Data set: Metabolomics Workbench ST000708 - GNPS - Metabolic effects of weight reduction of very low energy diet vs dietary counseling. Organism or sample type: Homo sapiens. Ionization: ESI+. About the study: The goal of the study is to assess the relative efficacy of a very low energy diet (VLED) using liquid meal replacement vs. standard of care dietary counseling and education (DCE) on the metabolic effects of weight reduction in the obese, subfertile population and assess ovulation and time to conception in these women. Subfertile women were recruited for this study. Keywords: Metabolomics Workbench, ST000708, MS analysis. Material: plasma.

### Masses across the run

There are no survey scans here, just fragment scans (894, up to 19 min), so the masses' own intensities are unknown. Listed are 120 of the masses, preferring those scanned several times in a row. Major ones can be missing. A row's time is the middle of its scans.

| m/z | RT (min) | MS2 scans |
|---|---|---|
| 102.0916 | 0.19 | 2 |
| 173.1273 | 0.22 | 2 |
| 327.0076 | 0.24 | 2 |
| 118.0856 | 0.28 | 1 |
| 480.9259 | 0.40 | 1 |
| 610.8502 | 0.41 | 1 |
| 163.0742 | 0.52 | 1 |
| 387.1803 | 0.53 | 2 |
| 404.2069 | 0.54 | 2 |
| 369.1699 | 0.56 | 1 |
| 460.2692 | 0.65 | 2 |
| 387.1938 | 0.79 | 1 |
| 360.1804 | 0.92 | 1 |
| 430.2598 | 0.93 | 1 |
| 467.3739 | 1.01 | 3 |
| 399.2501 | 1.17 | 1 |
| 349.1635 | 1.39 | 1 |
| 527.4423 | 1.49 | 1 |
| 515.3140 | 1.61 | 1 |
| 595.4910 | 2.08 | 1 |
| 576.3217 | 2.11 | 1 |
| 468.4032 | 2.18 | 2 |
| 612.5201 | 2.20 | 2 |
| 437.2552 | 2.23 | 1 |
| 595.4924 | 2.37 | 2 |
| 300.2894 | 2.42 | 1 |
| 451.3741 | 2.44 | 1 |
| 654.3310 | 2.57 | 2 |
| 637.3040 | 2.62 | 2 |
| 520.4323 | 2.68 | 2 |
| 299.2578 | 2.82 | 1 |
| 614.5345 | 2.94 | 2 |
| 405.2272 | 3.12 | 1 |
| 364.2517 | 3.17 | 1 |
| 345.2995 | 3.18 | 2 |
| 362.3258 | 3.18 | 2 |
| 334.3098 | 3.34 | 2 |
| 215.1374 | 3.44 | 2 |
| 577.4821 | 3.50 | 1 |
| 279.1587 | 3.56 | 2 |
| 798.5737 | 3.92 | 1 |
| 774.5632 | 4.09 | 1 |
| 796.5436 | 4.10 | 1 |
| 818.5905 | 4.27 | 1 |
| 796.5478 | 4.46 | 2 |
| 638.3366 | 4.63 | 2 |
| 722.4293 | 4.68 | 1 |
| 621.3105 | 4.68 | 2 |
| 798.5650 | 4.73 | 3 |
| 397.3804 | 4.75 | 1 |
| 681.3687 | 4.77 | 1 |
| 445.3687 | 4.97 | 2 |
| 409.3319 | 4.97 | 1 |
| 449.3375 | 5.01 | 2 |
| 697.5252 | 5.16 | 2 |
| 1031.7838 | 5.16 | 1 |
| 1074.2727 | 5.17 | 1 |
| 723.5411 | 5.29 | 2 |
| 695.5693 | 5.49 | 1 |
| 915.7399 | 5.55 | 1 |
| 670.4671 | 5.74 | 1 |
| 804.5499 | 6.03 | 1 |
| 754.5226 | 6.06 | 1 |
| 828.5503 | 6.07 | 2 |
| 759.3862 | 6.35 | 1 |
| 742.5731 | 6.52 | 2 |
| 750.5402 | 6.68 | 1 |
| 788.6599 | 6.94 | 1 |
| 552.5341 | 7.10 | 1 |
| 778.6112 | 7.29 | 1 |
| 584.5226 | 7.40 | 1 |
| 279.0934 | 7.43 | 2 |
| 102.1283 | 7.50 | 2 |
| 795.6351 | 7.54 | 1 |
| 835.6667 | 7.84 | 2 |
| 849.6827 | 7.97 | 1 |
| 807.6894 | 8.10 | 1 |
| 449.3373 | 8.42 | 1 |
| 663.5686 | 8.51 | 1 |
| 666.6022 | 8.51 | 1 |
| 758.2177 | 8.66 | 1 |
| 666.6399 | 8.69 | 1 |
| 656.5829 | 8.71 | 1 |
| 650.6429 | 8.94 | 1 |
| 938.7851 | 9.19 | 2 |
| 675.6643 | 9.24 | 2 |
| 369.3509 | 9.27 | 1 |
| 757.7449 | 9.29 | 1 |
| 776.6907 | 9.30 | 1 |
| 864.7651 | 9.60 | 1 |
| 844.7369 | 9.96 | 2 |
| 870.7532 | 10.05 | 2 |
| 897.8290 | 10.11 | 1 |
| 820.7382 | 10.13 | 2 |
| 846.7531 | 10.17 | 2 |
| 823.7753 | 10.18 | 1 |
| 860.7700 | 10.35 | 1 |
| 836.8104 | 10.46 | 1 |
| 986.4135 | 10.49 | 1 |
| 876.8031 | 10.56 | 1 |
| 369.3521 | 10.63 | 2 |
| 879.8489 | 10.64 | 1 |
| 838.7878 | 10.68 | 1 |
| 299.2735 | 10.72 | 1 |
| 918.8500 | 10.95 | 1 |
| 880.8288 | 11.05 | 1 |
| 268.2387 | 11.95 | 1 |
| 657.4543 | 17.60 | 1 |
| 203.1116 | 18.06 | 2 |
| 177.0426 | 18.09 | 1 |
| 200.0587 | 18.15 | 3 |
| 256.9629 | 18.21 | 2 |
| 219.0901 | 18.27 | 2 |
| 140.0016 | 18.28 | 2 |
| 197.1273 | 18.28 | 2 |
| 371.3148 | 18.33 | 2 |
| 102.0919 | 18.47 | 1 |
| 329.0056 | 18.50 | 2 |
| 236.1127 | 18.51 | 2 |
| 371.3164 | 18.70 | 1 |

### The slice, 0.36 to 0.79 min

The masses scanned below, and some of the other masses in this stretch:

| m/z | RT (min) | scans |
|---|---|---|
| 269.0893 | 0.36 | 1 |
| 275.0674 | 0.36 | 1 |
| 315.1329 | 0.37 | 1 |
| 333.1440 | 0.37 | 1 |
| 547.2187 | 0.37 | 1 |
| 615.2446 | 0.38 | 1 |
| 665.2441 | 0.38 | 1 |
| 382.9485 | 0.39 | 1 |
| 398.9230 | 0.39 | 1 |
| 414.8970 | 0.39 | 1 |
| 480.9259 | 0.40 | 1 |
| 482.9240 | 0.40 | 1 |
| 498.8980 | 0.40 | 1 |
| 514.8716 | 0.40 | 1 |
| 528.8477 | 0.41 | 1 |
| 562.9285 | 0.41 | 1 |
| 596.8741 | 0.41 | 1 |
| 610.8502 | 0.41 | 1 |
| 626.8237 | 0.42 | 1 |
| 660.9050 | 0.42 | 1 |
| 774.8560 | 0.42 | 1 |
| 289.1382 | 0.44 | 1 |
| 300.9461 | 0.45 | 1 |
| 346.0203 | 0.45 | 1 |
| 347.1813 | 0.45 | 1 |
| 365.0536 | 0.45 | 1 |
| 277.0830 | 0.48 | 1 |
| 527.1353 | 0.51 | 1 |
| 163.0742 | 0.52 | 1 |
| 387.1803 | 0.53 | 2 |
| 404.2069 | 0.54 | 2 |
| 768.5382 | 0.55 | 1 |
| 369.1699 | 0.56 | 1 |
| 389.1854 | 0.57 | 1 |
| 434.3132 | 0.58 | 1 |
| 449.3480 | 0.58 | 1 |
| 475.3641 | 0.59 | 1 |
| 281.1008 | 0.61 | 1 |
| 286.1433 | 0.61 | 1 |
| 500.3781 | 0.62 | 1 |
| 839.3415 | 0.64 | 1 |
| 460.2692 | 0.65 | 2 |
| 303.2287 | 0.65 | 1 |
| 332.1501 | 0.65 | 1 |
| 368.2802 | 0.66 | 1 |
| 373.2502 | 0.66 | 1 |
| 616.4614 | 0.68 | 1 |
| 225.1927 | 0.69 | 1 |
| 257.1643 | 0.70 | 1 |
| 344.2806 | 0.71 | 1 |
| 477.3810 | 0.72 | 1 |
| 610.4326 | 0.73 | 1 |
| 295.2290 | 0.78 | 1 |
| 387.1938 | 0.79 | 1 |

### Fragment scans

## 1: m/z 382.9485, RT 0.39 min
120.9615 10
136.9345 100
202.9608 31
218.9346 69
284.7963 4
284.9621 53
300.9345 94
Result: Likely inorganic or metal-containing ion. (p = 0.80)

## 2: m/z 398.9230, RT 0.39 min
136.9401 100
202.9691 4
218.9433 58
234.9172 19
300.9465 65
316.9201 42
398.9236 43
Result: Likely inorganic or metal-containing ion. (p = 0.80)

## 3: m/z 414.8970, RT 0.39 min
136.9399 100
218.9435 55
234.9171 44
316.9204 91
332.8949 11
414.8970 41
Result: Likely inorganic or metal-containing ion. (p = 0.80)

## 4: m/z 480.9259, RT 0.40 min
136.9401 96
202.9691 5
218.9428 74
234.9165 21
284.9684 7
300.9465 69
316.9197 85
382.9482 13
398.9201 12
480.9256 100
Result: Likely inorganic or metal-containing ion. (p = 0.80)

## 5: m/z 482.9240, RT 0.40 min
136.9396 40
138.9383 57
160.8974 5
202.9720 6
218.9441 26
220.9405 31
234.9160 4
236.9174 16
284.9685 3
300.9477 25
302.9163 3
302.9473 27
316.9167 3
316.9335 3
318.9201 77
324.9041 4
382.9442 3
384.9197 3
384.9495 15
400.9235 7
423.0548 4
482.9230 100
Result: Likely inorganic or metal-containing ion. (p = 0.80)

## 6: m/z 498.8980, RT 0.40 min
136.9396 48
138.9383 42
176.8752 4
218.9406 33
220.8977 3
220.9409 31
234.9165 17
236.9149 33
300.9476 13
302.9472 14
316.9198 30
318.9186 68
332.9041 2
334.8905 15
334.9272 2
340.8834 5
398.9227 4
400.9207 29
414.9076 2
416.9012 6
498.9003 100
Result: Likely salt cluster ion. (p = 0.80)

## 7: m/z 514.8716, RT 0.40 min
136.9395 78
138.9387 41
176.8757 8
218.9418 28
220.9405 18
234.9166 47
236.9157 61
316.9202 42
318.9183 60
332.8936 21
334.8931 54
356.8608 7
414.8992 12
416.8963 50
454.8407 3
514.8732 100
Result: Likely inorganic or metal-containing ion. (p = 0.80)

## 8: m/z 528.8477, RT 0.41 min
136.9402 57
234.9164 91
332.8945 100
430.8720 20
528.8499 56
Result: Likely inorganic or metal-containing ion. (p = 0.80)

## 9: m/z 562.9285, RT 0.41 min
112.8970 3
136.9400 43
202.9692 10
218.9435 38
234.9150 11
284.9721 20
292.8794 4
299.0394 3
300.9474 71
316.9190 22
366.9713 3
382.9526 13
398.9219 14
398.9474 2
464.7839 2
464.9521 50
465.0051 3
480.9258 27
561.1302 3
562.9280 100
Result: Likely inorganic or metal-containing ion. (p = 0.80)

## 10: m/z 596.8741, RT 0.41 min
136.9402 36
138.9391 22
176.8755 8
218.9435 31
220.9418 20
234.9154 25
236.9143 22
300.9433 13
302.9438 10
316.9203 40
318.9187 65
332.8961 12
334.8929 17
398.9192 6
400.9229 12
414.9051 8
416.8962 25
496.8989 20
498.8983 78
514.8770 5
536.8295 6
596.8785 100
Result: Likely inorganic or metal-containing ion. (p = 0.80)

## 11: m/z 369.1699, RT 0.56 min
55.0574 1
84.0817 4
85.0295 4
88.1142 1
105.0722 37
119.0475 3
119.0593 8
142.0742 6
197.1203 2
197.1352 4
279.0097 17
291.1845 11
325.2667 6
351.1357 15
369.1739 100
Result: Fragments with one fitting formula: 85.0295 C4H5O2+, 84.0817 C5H10N+.

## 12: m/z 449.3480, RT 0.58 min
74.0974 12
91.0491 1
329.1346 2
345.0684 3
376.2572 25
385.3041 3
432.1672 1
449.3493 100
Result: Fragments with one fitting formula: 74.0974 C4H12N+. Ranked ion formulas (unconfirmed): C25H45N4O3+, score 0.13.

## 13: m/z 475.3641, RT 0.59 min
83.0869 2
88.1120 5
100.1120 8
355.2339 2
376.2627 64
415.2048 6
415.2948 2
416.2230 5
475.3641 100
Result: Fragments with one fitting formula: 100.1120 C6H14N+, 88.1120 C5H14N+.

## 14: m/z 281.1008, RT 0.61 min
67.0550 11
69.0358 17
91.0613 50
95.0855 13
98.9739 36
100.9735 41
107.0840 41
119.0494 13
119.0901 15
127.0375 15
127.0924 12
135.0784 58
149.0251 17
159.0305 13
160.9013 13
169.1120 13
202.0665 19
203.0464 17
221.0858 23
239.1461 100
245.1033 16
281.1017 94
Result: Losses from the precursor: C6H10O5 to 119.0494. Fragments with one fitting formula: 95.0855 C7H11+, 67.0550 C5H7+.

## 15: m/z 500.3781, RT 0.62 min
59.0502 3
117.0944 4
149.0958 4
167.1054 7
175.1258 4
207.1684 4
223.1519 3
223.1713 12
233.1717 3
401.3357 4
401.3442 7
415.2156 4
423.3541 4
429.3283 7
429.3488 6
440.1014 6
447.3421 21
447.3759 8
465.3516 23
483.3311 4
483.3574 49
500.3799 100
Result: Best ion formula, uncertain: C24H54NO9+. A better scan would help confirm this.

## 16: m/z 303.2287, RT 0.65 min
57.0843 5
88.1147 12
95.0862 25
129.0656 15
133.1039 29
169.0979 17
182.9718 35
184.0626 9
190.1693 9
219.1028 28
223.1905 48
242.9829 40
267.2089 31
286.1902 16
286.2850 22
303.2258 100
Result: Losses from the precursor: 2 H2O to 267.2089. Fragments with one fitting formula: 129.0656 C5H9N2O2+, 95.0862 C7H11+.

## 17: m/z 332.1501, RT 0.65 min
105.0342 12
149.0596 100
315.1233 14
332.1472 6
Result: [M+NH4]+ of C18H18O5, probably Diethylene glycol dibenzoate, O=C(OCCOCCOC(=O)c1ccccc1)c1ccccc1. (p = 0.87). Likely class: Benzene and substituted derivatives.
Annotated peaks: m/z 332.1472 C18H22NO5+ precursor | m/z 315.1233 C18H19O5+ (NH3 lost) | m/z 149.0596 C9H9O2+ | m/z 105.0342 C7H5O+ benzoyl
Candidates for C18H18O5 [M+NH4]+, with the chance of each: Diethylene glycol dibenzoate, O=C(OCCOCCOC(=O)c1ccccc1)c1ccccc1 87% | not listed 13%

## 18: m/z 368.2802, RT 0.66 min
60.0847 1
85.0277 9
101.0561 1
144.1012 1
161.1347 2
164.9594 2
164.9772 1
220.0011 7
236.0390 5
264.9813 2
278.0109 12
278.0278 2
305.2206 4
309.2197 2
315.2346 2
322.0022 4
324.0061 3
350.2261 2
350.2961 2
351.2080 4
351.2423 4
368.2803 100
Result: Best ion formula, uncertain: C21H38NO4+. A better scan would help confirm this.

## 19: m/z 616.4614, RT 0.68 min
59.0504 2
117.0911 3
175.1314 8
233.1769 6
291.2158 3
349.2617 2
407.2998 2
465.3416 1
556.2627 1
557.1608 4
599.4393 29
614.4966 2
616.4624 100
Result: [M+NH4]+ of C30H62O11, probably PPG (10), CC(O)COC(C)COC(C)COC(C)COC(C)COC(C)COC(C)COC(C)COC(C)COC(C)CO. (p = 0.72). Likely class: Organooxygen compounds. A better scan would help confirm this.
Annotated peaks: m/z 616.4624 C30H66NO11+ precursor | m/z 599.4393 C30H63O11+ (NH3 lost) | m/z 291.2158 C15H31O5+ | m/z 233.1769 C15H23NO+• | m/z 117.0911 C6H13O2+
Candidates for C30H62O11 [M+NH4]+, with the chance of each: PPG (10), CC(O)COC(C)COC(C)COC(C)COC(C)COC(C)COC(C)COC(C)COC(C)COC(C)CO 72% | CC(O)COC(C)COC(C)COC(C)COC(C)COCC(C)OCC(C)OCC(C)OCC(C)OCC(C)O 4% | not listed 24%

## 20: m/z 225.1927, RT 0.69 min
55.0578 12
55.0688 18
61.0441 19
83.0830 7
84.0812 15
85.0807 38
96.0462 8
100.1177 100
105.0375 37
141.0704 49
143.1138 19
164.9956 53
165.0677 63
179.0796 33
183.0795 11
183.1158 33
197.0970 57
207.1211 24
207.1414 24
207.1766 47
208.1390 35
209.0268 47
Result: No confident match or formula.

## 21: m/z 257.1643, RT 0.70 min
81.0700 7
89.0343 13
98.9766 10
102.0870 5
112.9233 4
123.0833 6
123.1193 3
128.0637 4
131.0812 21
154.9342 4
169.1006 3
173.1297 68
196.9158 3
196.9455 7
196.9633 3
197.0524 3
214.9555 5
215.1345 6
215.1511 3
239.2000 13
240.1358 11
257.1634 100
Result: Best ion formula, uncertain: C16H21N2O+.

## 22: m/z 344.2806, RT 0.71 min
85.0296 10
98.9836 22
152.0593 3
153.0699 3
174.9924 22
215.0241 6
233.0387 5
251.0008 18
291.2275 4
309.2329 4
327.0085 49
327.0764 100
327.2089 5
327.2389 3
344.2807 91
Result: The ion is C19H38NO4+. Much of the strong signal is not assigned to this ion.

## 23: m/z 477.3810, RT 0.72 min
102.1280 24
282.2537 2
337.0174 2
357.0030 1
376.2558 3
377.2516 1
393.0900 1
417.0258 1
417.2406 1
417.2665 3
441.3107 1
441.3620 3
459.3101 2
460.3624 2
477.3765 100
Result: Losses from the precursor: 2 H2O to 441.3620. Fragments with one fitting formula: 102.1280 C6H16N+.

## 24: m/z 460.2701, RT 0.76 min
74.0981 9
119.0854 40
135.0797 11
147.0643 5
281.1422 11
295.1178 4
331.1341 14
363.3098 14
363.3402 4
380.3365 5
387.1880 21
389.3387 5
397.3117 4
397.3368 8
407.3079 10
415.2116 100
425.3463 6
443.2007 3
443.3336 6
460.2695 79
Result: Losses from the precursor: C2H7N to 415.2116. Fragments with one fitting formula: 119.0854 C9H11+. Ranked ion formulas (unconfirmed): C26H38NO6+, score 0.23. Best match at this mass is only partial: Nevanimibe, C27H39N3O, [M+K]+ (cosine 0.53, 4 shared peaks).

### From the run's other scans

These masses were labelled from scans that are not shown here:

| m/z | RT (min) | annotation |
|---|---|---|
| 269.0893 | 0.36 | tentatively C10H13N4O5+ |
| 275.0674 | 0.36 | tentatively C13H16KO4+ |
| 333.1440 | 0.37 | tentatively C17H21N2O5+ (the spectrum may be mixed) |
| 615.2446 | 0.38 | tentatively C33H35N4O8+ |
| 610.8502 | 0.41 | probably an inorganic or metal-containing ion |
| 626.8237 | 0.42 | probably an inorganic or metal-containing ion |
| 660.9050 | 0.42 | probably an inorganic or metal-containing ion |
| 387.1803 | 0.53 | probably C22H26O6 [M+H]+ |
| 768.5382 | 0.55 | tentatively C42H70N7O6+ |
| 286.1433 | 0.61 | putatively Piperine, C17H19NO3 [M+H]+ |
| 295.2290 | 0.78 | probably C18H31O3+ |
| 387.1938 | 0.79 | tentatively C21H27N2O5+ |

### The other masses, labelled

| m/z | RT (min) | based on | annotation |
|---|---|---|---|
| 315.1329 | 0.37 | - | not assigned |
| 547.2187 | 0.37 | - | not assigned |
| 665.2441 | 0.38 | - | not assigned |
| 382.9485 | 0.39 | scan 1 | probably an inorganic or metal-containing ion |
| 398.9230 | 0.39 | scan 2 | probably an inorganic or metal-containing ion |
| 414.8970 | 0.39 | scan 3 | probably an inorganic or metal-containing ion |
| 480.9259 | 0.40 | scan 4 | probably an inorganic or metal-containing ion |
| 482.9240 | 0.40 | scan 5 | probably an inorganic or metal-containing ion |
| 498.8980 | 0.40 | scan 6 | probably a salt cluster ion |
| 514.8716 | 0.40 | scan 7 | probably an inorganic or metal-containing ion |
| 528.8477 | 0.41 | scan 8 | probably an inorganic or metal-containing ion |
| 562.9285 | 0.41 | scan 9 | probably an inorganic or metal-containing ion |
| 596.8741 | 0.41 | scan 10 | probably an inorganic or metal-containing ion |
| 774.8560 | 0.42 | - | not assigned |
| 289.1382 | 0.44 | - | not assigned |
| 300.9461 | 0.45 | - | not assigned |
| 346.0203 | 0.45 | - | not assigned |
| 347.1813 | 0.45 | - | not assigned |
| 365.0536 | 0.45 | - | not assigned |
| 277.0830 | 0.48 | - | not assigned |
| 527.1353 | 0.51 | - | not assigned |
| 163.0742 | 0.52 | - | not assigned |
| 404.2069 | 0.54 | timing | probably [M+NH4]+ of the molecule that gives 387.1803 (C22H26O6) |
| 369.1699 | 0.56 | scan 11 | not assigned |
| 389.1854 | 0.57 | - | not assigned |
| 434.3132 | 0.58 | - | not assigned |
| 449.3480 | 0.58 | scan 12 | not assigned |
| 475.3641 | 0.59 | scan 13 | not assigned |
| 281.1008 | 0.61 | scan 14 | not assigned |
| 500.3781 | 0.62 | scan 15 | tentatively C24H54NO9+ |
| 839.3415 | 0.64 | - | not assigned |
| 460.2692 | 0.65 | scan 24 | not assigned |
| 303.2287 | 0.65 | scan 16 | not assigned |
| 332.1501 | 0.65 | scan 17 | likely Diethylene glycol dibenzoate, C18H18O5 [M+NH4]+, usually a lab contaminant |
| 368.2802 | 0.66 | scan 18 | tentatively C21H38NO4+ |
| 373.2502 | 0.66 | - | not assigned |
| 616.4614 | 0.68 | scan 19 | likely PPG (10), C30H62O11 [M+NH4]+, usually a lab contaminant |
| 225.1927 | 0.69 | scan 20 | not assigned |
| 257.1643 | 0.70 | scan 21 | tentatively C16H21N2O+ |
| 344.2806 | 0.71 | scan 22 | probably C19H38NO4+ (the spectrum may be mixed) |
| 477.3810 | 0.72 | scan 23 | not assigned |
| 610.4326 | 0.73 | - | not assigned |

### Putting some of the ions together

- At 0.53 min, 2 masses probably come from one molecule, C22H26O6: 387.1803 [M+H]+ and 404.2069 [M+NH4]+.